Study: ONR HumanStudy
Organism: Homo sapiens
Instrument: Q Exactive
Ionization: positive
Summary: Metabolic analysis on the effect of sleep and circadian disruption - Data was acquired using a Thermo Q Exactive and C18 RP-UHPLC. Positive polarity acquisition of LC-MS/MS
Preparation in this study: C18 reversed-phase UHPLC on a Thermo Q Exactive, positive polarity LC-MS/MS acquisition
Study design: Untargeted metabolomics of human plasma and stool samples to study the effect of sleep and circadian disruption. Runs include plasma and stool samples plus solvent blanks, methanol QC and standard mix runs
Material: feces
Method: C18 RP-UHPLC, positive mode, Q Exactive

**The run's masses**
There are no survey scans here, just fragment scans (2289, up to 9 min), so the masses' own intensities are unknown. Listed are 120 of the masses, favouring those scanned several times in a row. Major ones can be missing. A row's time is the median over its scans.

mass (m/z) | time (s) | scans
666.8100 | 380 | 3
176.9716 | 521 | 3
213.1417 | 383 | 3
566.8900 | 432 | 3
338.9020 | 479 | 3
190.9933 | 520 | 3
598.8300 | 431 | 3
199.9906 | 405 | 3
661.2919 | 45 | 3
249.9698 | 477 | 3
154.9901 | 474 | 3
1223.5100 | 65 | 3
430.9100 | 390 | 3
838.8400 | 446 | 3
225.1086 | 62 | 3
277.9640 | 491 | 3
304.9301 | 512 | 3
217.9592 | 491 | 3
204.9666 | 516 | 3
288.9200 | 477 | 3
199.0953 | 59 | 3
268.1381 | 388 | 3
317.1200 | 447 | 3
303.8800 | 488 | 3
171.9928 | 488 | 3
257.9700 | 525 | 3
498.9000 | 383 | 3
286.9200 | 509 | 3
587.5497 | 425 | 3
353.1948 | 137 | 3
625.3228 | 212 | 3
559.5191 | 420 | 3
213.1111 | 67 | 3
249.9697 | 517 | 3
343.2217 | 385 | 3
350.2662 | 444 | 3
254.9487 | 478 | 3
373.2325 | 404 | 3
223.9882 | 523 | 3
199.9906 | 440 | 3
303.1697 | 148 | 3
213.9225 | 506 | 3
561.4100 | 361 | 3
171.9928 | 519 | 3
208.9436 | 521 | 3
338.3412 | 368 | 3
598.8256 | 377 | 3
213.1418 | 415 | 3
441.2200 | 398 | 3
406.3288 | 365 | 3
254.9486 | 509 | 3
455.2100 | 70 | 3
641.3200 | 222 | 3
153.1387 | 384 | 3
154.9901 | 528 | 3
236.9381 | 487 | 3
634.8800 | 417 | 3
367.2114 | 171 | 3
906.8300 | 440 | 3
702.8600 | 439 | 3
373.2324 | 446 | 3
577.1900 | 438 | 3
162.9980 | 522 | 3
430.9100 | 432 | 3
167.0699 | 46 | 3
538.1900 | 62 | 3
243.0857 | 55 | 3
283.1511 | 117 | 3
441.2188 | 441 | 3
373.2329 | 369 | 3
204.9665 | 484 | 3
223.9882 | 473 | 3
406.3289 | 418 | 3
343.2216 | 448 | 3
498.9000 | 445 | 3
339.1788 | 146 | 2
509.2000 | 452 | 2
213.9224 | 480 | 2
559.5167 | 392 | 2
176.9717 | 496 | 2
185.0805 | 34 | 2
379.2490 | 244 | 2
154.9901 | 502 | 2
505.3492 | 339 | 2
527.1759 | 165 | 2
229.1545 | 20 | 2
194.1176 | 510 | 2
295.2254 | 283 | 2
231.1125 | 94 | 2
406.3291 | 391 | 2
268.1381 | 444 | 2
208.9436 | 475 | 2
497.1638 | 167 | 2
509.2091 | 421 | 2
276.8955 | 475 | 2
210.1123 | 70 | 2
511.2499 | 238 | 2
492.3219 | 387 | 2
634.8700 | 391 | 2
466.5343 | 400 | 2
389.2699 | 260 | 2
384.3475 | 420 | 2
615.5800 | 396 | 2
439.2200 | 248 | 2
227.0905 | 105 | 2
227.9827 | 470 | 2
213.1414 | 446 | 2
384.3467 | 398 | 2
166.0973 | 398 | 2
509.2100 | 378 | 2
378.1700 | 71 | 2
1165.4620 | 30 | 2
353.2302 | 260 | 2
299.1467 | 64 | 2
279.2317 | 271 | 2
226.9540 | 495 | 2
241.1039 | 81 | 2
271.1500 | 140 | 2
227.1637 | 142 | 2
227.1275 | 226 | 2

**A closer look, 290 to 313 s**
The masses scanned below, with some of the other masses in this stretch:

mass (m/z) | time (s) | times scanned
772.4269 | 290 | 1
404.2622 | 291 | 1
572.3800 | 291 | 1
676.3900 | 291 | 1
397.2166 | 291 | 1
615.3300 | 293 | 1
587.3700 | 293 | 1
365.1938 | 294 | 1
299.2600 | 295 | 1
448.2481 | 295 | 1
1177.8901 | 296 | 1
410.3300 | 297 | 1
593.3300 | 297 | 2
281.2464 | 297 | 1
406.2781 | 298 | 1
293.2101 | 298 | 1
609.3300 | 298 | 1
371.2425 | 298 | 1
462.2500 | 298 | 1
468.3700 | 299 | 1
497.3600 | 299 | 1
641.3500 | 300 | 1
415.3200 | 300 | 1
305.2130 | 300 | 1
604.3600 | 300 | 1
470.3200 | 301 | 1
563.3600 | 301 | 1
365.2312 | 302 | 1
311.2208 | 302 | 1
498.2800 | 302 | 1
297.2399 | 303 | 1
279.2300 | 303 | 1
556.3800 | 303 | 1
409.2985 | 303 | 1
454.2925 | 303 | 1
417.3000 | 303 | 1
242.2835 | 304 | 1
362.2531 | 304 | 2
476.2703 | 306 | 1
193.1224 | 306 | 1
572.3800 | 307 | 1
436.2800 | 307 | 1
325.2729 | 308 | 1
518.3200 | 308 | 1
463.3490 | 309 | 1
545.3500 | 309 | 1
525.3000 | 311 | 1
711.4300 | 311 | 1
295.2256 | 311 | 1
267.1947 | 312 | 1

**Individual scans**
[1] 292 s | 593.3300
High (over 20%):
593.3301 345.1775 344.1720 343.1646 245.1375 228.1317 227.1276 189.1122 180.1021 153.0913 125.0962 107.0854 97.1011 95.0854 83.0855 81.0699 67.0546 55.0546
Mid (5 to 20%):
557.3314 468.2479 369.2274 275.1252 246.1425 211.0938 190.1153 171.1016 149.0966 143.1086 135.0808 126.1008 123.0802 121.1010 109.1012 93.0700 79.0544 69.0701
Low-mass fragments fit 149.0966 C10H13O+, 135.0808 C9H11O+, 121.1010 C9H13+, 109.1012 C8H13+, 107.0854 C8H11+, 97.1011 C7H13+, 95.0854 C7H11+, 93.0700 C7H9+, 83.0855 C6H11+, 81.0699 C6H9+, 79.0544 C6H7+, 69.0701 C5H9+, 67.0546 C5H7+, 55.0546 C4H7+.

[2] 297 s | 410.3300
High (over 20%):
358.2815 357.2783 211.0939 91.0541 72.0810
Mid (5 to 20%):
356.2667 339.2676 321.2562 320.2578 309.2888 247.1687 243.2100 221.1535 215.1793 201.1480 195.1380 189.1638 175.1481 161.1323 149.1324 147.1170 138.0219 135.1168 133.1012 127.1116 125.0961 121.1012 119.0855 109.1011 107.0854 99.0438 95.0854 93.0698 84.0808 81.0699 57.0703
Low-mass fragments fit 161.1323 C12H17+, 149.1324 C11H17+, 147.1170 C11H15+, 135.1168 C10H15+, 133.1012 C10H13+, 121.1012 C9H13+, 119.0855 C9H11+, 109.1011 C8H13+, 107.0854 C8H11+, 95.0854 C7H11+, 93.0698 C7H9+, 91.0541 C7H7+, 84.0808 C5H10N+, 81.0699 C6H9+, 72.0810 C4H10N+, 57.0703 C4H9+.

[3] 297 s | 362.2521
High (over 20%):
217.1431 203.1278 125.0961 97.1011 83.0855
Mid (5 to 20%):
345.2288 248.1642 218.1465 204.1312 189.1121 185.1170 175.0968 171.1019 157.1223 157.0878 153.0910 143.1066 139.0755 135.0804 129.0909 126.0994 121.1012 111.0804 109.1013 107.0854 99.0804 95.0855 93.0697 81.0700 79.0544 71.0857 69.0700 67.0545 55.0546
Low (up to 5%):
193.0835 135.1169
The ion is C18H36NO6+. (p = 0.95). Class: Fatty Acyls.
Peak assignments: 55.0546 C4H7+; 67.0545 C5H7+; 69.0700 C5H9+; 71.0857 C5H11+; 79.0544 C6H7+; 81.0700 C6H9+; 83.0855 C6H11+; 93.0697 C7H9+; 95.0855 C7H11+; 97.1011 C7H13+; 99.0804 C6H11O+; 107.0854 C8H11+; 109.1013 C8H13+; 111.0804 C7H11O+; 121.1012 C9H13+; 129.0909 C7H13O2+; 135.0804 C9H11O+; 135.1169 C10H15+; 139.0755 C8H11O2+; 143.1066 C8H15O2+; 153.0910 C9H13O2+; 157.0878 C11H11N+•; 157.1223 C9H17O2+; 171.1019 C9H15O3+; 175.0968 C8H15O4+; 185.1170 C10H17O3+; 189.1121 C9H17O4+; 203.1278 C10H19O4+; 217.1431 C11H21O4+; 248.1642 C15H22NO2+; 345.2288 C18H33O6+

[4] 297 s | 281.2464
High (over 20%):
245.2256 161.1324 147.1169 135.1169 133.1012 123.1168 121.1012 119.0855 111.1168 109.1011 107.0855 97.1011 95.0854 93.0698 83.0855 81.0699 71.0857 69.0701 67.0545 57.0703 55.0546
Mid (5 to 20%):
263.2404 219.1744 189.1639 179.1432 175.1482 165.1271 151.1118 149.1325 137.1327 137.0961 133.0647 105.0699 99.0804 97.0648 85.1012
The ion is C18H33O2+. (p = 1.00). Class: Fatty Acyls.
Peak assignments: 55.0546 C4H7+; 57.0703 C4H9+; 67.0545 C5H7+; 69.0701 C5H9+; 71.0857 C5H11+; 81.0699 C6H9+; 83.0855 C6H11+; 85.1012 C6H13+; 93.0698 C7H9+; 95.0854 C7H11+; 97.0648 C6H9O+; 97.1011 C7H13+; 99.0804 C6H11O+; 105.0699 C8H9+; 107.0855 C8H11+; 109.1011 C8H13+; 111.1168 C8H15+; 119.0855 C9H11+; 121.1012 C9H13+; 123.1168 C9H15+; 133.1012 C10H13+; 135.1169 C10H15+; 137.0961 C9H13O+; 137.1327 C10H17+; 147.1169 C11H15+; 149.1325 C11H17+; 151.1118 C10H15O+; 165.1271 C11H17O+; 179.1432 C12H19O+; 219.1744 C15H23O+; 245.2256 C18H29+

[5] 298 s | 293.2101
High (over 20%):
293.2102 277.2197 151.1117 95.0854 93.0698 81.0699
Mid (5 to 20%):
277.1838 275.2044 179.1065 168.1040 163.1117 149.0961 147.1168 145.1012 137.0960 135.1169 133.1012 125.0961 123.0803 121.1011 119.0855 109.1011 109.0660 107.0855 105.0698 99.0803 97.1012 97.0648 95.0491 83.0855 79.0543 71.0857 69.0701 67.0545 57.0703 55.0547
The ion is C18H29O3+. (p = 1.00). Class: Fatty Acyls.
Peak assignments: 55.0547 C4H7+; 57.0703 C4H9+; 67.0545 C5H7+; 69.0701 C5H9+; 71.0857 C5H11+; 79.0543 C6H7+; 81.0699 C6H9+; 83.0855 C6H11+; 93.0698 C7H9+; 95.0491 C6H7O+; 95.0854 C7H11+; 97.0648 C6H9O+; 97.1012 C7H13+; 99.0803 C6H11O+; 105.0698 C8H9+; 107.0855 C8H11+; 109.1011 C8H13+; 119.0855 C9H11+; 121.1011 C9H13+; 133.1012 C10H13+; 135.1169 C10H15+; 137.0960 C9H13O+; 145.1012 C11H13+; 147.1168 C11H15+; 149.0961 C10H13O+; 151.1117 C10H15O+; 163.1117 C11H15O+; 179.1065 C11H15O2+; 293.2102 C18H29O3+ (precursor)

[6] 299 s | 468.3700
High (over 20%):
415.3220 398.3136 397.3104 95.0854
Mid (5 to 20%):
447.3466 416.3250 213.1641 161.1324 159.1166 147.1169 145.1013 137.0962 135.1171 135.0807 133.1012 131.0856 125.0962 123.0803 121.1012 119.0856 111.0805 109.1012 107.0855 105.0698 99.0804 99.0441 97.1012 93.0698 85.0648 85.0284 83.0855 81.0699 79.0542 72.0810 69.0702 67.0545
[M+NH4]+ of C27H46O5; probably trihydroxycholestanoic acid, CC(CCCC(C)C1CCC2C3C(O)CC4CC(O)CCC4(C)C3CC(O)C12C)C(=O)O or a near isomer. (p = 0.87). Class: Steroids and steroid derivatives.
Peak assignments: 67.0545 C5H7+; 69.0702 C5H9+; 79.0542 C6H7+; 81.0699 C6H9+; 83.0855 C6H11+; 85.0284 C4H5O2+; 85.0648 C5H9O+; 93.0698 C7H9+; 95.0854 C7H11+; 97.1012 C7H13+; 99.0441 C5H7O2+; 99.0804 C6H11O+; 105.0698 C8H9+; 107.0855 C8H11+; 109.1012 C8H13+; 111.0805 C7H11O+; 119.0856 C9H11+; 121.1012 C9H13+; 131.0856 C10H11+; 133.1012 C10H13+; 135.0807 C9H11O+; 135.1171 C10H15+; 137.0962 C9H13O+; 145.1013 C11H13+; 147.1169 C11H15+; 159.1166 C12H15+; 161.1324 C12H17+; 213.1641 C16H21+; 397.3104 C27H41O2+; 415.3220 C27H43O3+
Structure candidates for C27H46O5 [M+NH4]+, most likely first: trihydroxycholestanoic acid, CC(CCCC(C)C1CCC2C3C(O)CC4CC(O)CCC4(C)C3CC(O)C12C)C(=O)O (0.49); CC(CCCC(C)C1CC(O)C2C3C(O)CC4CC(O)CCC4(C)C3CCC12C)C(=O)O (0.08); CC(CCCC(C)C1C(O)CC2C3C(O)CC4CC(O)CCC4(C)C3CCC21C)C(=O)O (0.08); CCCC1C(O)C2C(CC(O)C3(C)C(C(C)CCC(=O)O)CCC23)C2(C)CCC(O)CC12 (0.06); CCC1C(O)C2C(CC(O)C3(C)C(C(C)CC(C)C(=O)O)CCC23)C2(C)CCC(O)CC12 (0.04); other (0.25)

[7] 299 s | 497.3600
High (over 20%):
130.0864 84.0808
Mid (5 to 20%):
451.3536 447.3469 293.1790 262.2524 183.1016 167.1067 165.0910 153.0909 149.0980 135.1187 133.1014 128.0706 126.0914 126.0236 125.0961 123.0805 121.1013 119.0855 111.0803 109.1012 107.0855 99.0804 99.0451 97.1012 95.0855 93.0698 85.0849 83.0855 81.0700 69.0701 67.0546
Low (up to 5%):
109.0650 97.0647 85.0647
Tentative formulas, best first: C27H49N2O6+, score 0.53. Assuming C27H49N2O6+: fragment formulas: 451.3536 C26H47N2O4+, 262.2524 C18H32N+, 183.1016 C10H15O3+, 167.1067 C10H15O2+, 165.0910 C10H13O2+, 153.0909 C9H13O2+, 133.1014 C10H13+, 130.0864 C6H12NO2+, 128.0706 C6H10NO2+, 126.0914 C7H12NO+, 121.1013 C9H13+, 119.0855 C9H11+, 111.0803 C7H11O+, 109.1012 C8H13+, 109.0650 C7H9O+, 107.0855 C8H11+, 99.0804 C6H11O+, 99.0451 C5H7O2+, 97.1012 C7H13+, 97.0647 C6H9O+, 95.0855 C7H11+, 93.0698 C7H9+, 85.0647 C5H9O+, 84.0808 C5H10N+, 83.0855 C6H11+, 81.0700 C6H9+, 69.0701 C5H9+, 67.0546 C5H7+.

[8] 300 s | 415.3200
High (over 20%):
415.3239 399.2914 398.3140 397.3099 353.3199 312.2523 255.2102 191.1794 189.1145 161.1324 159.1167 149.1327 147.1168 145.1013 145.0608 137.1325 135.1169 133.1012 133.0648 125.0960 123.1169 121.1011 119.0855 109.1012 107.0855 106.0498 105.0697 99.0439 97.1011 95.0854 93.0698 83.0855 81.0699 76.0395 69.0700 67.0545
Appears at about the same time as scan 6, and together they fit one molecule, C27H46O5, as [M+NH4]+ there and [M+H-2H2O]+ here. That would make the ion C27H43O3+.
Peak assignments: 67.0545 C5H7+; 69.0700 C5H9+; 81.0699 C6H9+; 83.0855 C6H11+; 93.0698 C7H9+; 95.0854 C7H11+; 97.1011 C7H13+; 99.0439 C5H7O2+; 105.0697 C8H9+; 107.0855 C8H11+; 109.1012 C8H13+; 119.0855 C9H11+; 121.1011 C9H13+; 123.1169 C9H15+; 133.0648 C9H9O+; 133.1012 C10H13+; 135.1169 C10H15+; 137.1325 C10H17+; 145.1013 C11H13+; 147.1168 C11H15+; 149.1327 C11H17+; 159.1167 C12H15+; 161.1324 C12H17+; 191.1794 C14H23+; 255.2102 C19H27+; 353.3199 C26H41+; 397.3099 C27H41O2+; 399.2914 C26H39O3+; 415.3239 C27H43O3+ (precursor)

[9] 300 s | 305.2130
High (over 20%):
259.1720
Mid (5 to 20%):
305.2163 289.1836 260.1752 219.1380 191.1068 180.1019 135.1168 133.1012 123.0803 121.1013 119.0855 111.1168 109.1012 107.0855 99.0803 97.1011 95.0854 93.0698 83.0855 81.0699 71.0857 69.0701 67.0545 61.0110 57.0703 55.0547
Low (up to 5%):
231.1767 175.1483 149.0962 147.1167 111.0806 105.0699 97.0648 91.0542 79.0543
Likely formula C16H32O3S ([M+H]+, ion C16H33O3S+). (p = 0.76).
Peak assignments: 55.0547 C4H7+; 57.0703 C4H9+; 61.0110 C2H5S+; 67.0545 C5H7+; 69.0701 C5H9+; 71.0857 C5H11+; 79.0543 C6H7+; 81.0699 C6H9+; 83.0855 C6H11+; 91.0542 C7H7+; 93.0698 C7H9+; 95.0854 C7H11+; 97.0648 C6H9O+; 97.1011 C7H13+; 99.0803 C6H11O+; 107.0855 C8H11+; 109.1012 C8H13+; 111.1168 C8H15+; 119.0855 C9H11+; 121.1013 C9H13+; 133.1012 C10H13+; 135.1168 C10H15+; 231.1767 C13H27OS+; 259.1720 C14H27O2S+; 289.1836 C15H29O3S+; 305.2163 C16H33O3S+ (precursor)

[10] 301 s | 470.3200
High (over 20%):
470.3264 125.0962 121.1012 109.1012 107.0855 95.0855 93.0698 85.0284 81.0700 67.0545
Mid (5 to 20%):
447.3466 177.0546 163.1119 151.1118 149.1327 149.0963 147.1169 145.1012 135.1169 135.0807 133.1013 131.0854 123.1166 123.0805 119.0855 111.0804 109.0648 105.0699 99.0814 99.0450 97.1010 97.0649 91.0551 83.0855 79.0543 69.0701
Low-mass fragments fit 149.1327 C11H17+, 149.0963 C10H13O+, 147.1169 C11H15+, 145.1012 C11H13+, 135.1169 C10H15+, 135.0807 C9H11O+, 133.1013 C10H13+, 131.0854 C10H11+, 123.1166 C9H15+, 121.1012 C9H13+, 119.0855 C9H11+, 109.1012 C8H13+, 107.0855 C8H11+, 105.0699 C8H9+, 99.0814 C6H11O+, 99.0450 C5H7O2+, 97.1010 C7H13+, 95.0855 C7H11+, 93.0698 C7H9+, 91.0551 C7H7+, 85.0284 C4H5O2+, 83.0855 C6H11+, 81.0700 C6H9+, 79.0543 C6H7+, 69.0701 C5H9+, 67.0545 C5H7+.

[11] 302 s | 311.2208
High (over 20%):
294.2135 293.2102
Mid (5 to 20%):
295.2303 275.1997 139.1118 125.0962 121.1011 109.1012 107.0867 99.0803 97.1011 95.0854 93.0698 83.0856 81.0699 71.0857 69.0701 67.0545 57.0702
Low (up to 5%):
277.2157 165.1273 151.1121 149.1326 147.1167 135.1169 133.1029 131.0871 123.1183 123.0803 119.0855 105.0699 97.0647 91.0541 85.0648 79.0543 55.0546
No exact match. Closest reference: FA 18:1;O2 ([M+H-H2O]+ 297.2424), shifted by +13.9793 (+O -H2). That gives C18H31O4+. The formula is firmer than the structure.
Peak assignments: 55.0546 C4H7+; 57.0702 C4H9+; 67.0545 C5H7+; 69.0701 C5H9+; 71.0857 C5H11+; 79.0543 C6H7+; 81.0699 C6H9+; 83.0856 C6H11+; 85.0648 C5H9O+; 91.0541 C7H7+; 93.0698 C7H9+; 95.0854 C7H11+; 97.0647 C6H9O+; 97.1011 C7H13+; 99.0803 C6H11O+; 105.0699 C8H9+; 109.1012 C8H13+; 119.0855 C9H11+; 121.1011 C9H13+; 135.1169 C10H15+; 147.1167 C11H15+; 149.1326 C11H17+; 151.1121 C10H15O+; 165.1273 C11H17O+; 275.1997 C18H27O2+; 293.2102 C18H29O3+

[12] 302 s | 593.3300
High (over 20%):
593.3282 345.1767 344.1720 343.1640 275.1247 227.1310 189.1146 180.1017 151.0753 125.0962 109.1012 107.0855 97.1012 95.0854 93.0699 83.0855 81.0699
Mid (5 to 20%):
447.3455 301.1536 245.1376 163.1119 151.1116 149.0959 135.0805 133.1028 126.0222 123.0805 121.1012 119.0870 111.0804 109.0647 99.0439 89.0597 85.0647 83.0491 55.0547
Likely formula C30H50O10 ([M+Na]+, ion C30H50NaO10+). Another ion of the same compound would help confirm this. (p = 0.79).
Peak assignments: 55.0547 C4H7+; 81.0699 C6H9+; 83.0491 C5H7O+; 83.0855 C6H11+; 85.0647 C5H9O+; 89.0597 C4H9O2+; 93.0699 C7H9+; 95.0854 C7H11+; 97.1012 C7H13+; 99.0439 C5H7O2+; 107.0855 C8H11+; 109.0647 C7H9O+; 109.1012 C8H13+; 111.0804 C7H11O+; 121.1012 C9H13+; 135.0805 C9H11O+; 149.0959 C10H13O+; 151.0753 C9H11O2+; 151.1116 C10H15O+; 163.1119 C11H15O+; 245.1376 C12H21O5+; 275.1247 C14H20NaO4+; 593.3282 C30H50NaO10+ (precursor)

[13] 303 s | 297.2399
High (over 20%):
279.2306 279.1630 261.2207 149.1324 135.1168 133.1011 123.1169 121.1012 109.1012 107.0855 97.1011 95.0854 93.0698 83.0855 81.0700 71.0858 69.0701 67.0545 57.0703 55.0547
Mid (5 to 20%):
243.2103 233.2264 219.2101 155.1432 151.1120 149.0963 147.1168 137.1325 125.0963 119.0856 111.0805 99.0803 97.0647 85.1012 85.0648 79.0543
Tentatively the lipid FA 18:1;O2 (C18H34O4, [M+H-H2O]+). (p = 0.54).
Peak assignments: 55.0547 C4H7+; 57.0703 C4H9+; 67.0545 C5H7+; 69.0701 C5H9+; 71.0858 C5H11+; 79.0543 C6H7+; 81.0700 C6H9+; 83.0855 C6H11+; 85.0648 C5H9O+; 85.1012 C6H13+; 93.0698 C7H9+; 95.0854 C7H11+; 97.0647 C6H9O+; 97.1011 C7H13+; 99.0803 C6H11O+; 107.0855 C8H11+; 109.1012 C8H13+; 111.0805 C7H11O+; 119.0856 C9H11+; 121.1012 C9H13+; 123.1169 C9H15+; 133.1011 C10H13+; 135.1168 C10H15+; 137.1325 C10H17+; 147.1168 C11H15+; 149.0963 C10H13O+; 149.1324 C11H17+; 151.1120 C10H15O+; 155.1432 C10H19O+; 219.2101 C16H27+; 233.2264 C17H29+; 243.2103 C18H27+; 261.2207 C18H29O+; 279.2306 C18H31O2+

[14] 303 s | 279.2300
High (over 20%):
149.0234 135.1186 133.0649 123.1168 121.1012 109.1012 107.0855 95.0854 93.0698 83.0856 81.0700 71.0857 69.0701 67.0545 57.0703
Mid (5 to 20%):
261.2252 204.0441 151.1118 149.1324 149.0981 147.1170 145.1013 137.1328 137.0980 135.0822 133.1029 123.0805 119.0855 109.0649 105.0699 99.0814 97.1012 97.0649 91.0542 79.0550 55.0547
Comes out with scan 13, and together they fit one molecule, C18H34O4, as [M+H-H2O]+ there and [M+H-2H2O]+ here. The ion is then C18H31O2+.
Peak assignments: 55.0547 C4H7+; 57.0703 C4H9+; 67.0545 C5H7+; 69.0701 C5H9+; 71.0857 C5H11+; 79.0550 C6H7+; 81.0700 C6H9+; 83.0856 C6H11+; 91.0542 C7H7+; 93.0698 C7H9+; 95.0854 C7H11+; 97.0649 C6H9O+; 97.1012 C7H13+; 99.0814 C6H11O+; 105.0699 C8H9+; 107.0855 C8H11+; 109.0649 C7H9O+; 109.1012 C8H13+; 119.0855 C9H11+; 121.1012 C9H13+; 123.1168 C9H15+; 133.0649 C9H9O+; 137.1328 C10H17+; 145.1013 C11H13+; 147.1170 C11H15+; 149.1324 C11H17+; 151.1118 C10H15O+

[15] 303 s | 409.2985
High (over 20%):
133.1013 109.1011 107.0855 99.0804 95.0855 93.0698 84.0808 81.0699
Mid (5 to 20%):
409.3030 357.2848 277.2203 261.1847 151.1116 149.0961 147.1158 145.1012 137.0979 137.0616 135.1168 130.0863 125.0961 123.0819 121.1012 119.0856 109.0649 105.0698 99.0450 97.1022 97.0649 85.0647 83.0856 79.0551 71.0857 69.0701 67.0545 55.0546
Low-mass fragments fit 145.1012 C11H13+, 135.1168 C10H15+, 133.1013 C10H13+, 121.1012 C9H13+, 119.0856 C9H11+, 109.1011 C8H13+, 107.0855 C8H11+, 105.0698 C8H9+, 99.0450 C5H7O2+, 95.0855 C7H11+, 93.0698 C7H9+, 84.0808 C5H10N+, 83.0856 C6H11+, 81.0699 C6H9+, 79.0551 C6H7+, 71.0857 C5H11+, 69.0701 C5H9+, 67.0545 C5H7+, 55.0546 C4H7+.

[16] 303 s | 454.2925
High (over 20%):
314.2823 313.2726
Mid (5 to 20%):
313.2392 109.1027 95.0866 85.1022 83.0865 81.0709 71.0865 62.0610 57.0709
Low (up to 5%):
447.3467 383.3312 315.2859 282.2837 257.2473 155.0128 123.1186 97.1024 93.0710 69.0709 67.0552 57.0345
Level 3: LPE 16:0 | C21H44NO7P | [M+H]+.
Peak assignments: 57.0709 C4H9+; 62.0610 C2H8NO+; 71.0865 C5H11+; 81.0709 C6H9+; 83.0865 C6H11+; 85.1022 C6H13+; 313.2392 C18H33O4+; 313.2726 C19H37O3+

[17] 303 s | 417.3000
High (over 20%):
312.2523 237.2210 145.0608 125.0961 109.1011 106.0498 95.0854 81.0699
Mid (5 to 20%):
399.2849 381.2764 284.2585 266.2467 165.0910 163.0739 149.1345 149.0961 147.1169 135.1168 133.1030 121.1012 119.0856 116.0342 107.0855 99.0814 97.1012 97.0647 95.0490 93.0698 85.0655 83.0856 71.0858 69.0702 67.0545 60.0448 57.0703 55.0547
Low-mass fragments fit 147.1169 C11H15+, 135.1168 C10H15+, 121.1012 C9H13+, 119.0856 C9H11+, 116.0342 C4H6NO3+, 109.1011 C8H13+, 107.0855 C8H11+, 106.0498 C3H8NO3+, 99.0814 C6H11O+, 97.1012 C7H13+, 95.0854 C7H11+, 93.0698 C7H9+, 85.0655 C5H9O+, 83.0856 C6H11+, 81.0699 C6H9+, 71.0858 C5H11+, 69.0702 C5H9+, 67.0545 C5H7+, 60.0448 C2H6NO+, 57.0703 C4H9+, 55.0547 C4H7+.

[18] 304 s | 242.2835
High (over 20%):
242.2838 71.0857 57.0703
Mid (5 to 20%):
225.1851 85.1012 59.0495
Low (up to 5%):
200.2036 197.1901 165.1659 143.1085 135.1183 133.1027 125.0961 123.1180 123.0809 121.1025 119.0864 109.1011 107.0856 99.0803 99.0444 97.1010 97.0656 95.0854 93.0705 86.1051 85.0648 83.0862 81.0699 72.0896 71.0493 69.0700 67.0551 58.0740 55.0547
The ion is C16H36N+. (p = 1.00).
Peak assignments: 55.0547 C4H7+; 57.0703 C4H9+; 69.0700 C5H9+; 71.0857 C5H11+; 83.0862 C6H11+; 85.1012 C6H13+; 97.1010 C7H13+; 242.2838 C16H36N+ (precursor)

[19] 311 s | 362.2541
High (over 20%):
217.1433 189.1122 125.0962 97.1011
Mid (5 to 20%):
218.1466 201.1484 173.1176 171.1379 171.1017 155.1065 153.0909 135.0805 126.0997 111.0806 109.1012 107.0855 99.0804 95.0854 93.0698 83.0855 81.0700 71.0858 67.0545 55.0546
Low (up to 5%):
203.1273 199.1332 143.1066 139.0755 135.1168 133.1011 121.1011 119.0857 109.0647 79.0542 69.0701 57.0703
Tentative composition C18H36NO6+. (p = 0.57).
Peak assignments: 55.0546 C4H7+; 67.0545 C5H7+; 69.0701 C5H9+; 71.0858 C5H11+; 81.0700 C6H9+; 83.0855 C6H11+; 93.0698 C7H9+; 95.0854 C7H11+; 97.1011 C7H13+; 99.0804 C6H11O+; 107.0855 C8H11+; 109.1012 C8H13+; 111.0806 C7H11O+; 135.0805 C9H11O+; 143.1066 C8H15O2+; 153.0909 C9H13O2+; 155.1065 C9H15O2+; 171.1017 C9H15O3+; 171.1379 C10H19O2+; 173.1176 C9H17O3+; 189.1122 C9H17O4+; 199.1332 C11H19O3+; 201.1484 C11H21O3+; 217.1433 C11H21O4+

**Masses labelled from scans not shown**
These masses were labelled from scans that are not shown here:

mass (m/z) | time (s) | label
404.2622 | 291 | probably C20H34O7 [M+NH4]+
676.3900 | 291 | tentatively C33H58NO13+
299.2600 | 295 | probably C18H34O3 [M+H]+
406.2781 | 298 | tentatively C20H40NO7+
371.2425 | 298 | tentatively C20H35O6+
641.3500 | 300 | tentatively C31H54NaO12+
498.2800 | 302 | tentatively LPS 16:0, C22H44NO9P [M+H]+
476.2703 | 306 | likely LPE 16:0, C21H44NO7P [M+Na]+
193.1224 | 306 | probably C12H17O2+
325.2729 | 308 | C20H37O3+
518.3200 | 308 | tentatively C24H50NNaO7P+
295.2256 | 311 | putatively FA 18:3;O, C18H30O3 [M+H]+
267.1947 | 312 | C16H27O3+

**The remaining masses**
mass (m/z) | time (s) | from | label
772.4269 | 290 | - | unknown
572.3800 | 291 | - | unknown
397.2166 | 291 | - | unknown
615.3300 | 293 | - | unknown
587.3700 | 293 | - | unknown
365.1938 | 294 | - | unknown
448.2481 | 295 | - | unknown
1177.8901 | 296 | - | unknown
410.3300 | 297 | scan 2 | unknown
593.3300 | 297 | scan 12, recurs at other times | probably C30H50O10 [M+Na]+ (perhaps background, or a peak's tail)
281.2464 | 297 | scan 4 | C18H33O2+
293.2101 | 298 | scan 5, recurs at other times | C18H29O3+ (perhaps background, or a peak's tail)
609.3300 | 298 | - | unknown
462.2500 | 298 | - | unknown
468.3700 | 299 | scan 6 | likely trihydroxycholestanoic acid or an isomer, C27H46O5 [M+NH4]+
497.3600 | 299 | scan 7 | unknown
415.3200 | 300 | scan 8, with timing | probably [M+H-2H2O]+ of the molecule that gives 468.3700 (likely trihydroxycholestanoic acid or an isomer)
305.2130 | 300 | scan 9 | probably C16H32O3S [M+H]+
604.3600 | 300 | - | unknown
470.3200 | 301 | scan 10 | unknown
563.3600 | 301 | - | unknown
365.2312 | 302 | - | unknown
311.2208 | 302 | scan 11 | C18H31O4+
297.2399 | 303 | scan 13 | tentatively FA 18:1;O2, C18H34O4 [M+H-H2O]+
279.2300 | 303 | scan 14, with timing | probably [M+H-2H2O]+ of the molecule that gives 297.2399 (tentatively FA 18:1;O2)
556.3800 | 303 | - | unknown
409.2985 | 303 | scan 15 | unknown
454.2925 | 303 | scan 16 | LPE 16:0, C21H44NO7P [M+H]+
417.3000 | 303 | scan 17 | unknown
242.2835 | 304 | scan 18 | C16H36N+
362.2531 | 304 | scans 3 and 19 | C18H36NO6+
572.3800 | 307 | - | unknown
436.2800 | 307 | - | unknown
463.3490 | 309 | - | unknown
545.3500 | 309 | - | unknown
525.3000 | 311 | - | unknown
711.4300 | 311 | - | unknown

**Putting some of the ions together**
- At 299 s, 2 masses probably come from one molecule, likely trihydroxycholestanoic acid or an isomer (C27H46O5): 468.3700 [M+NH4]+ and 415.3200 [M+H-2H2O]+.
- At 303 s, 2 masses probably come from one molecule, tentatively FA 18:1;O2 (C18H34O4): 297.2399 [M+H-H2O]+ and 279.2300 [M+H-2H2O]+.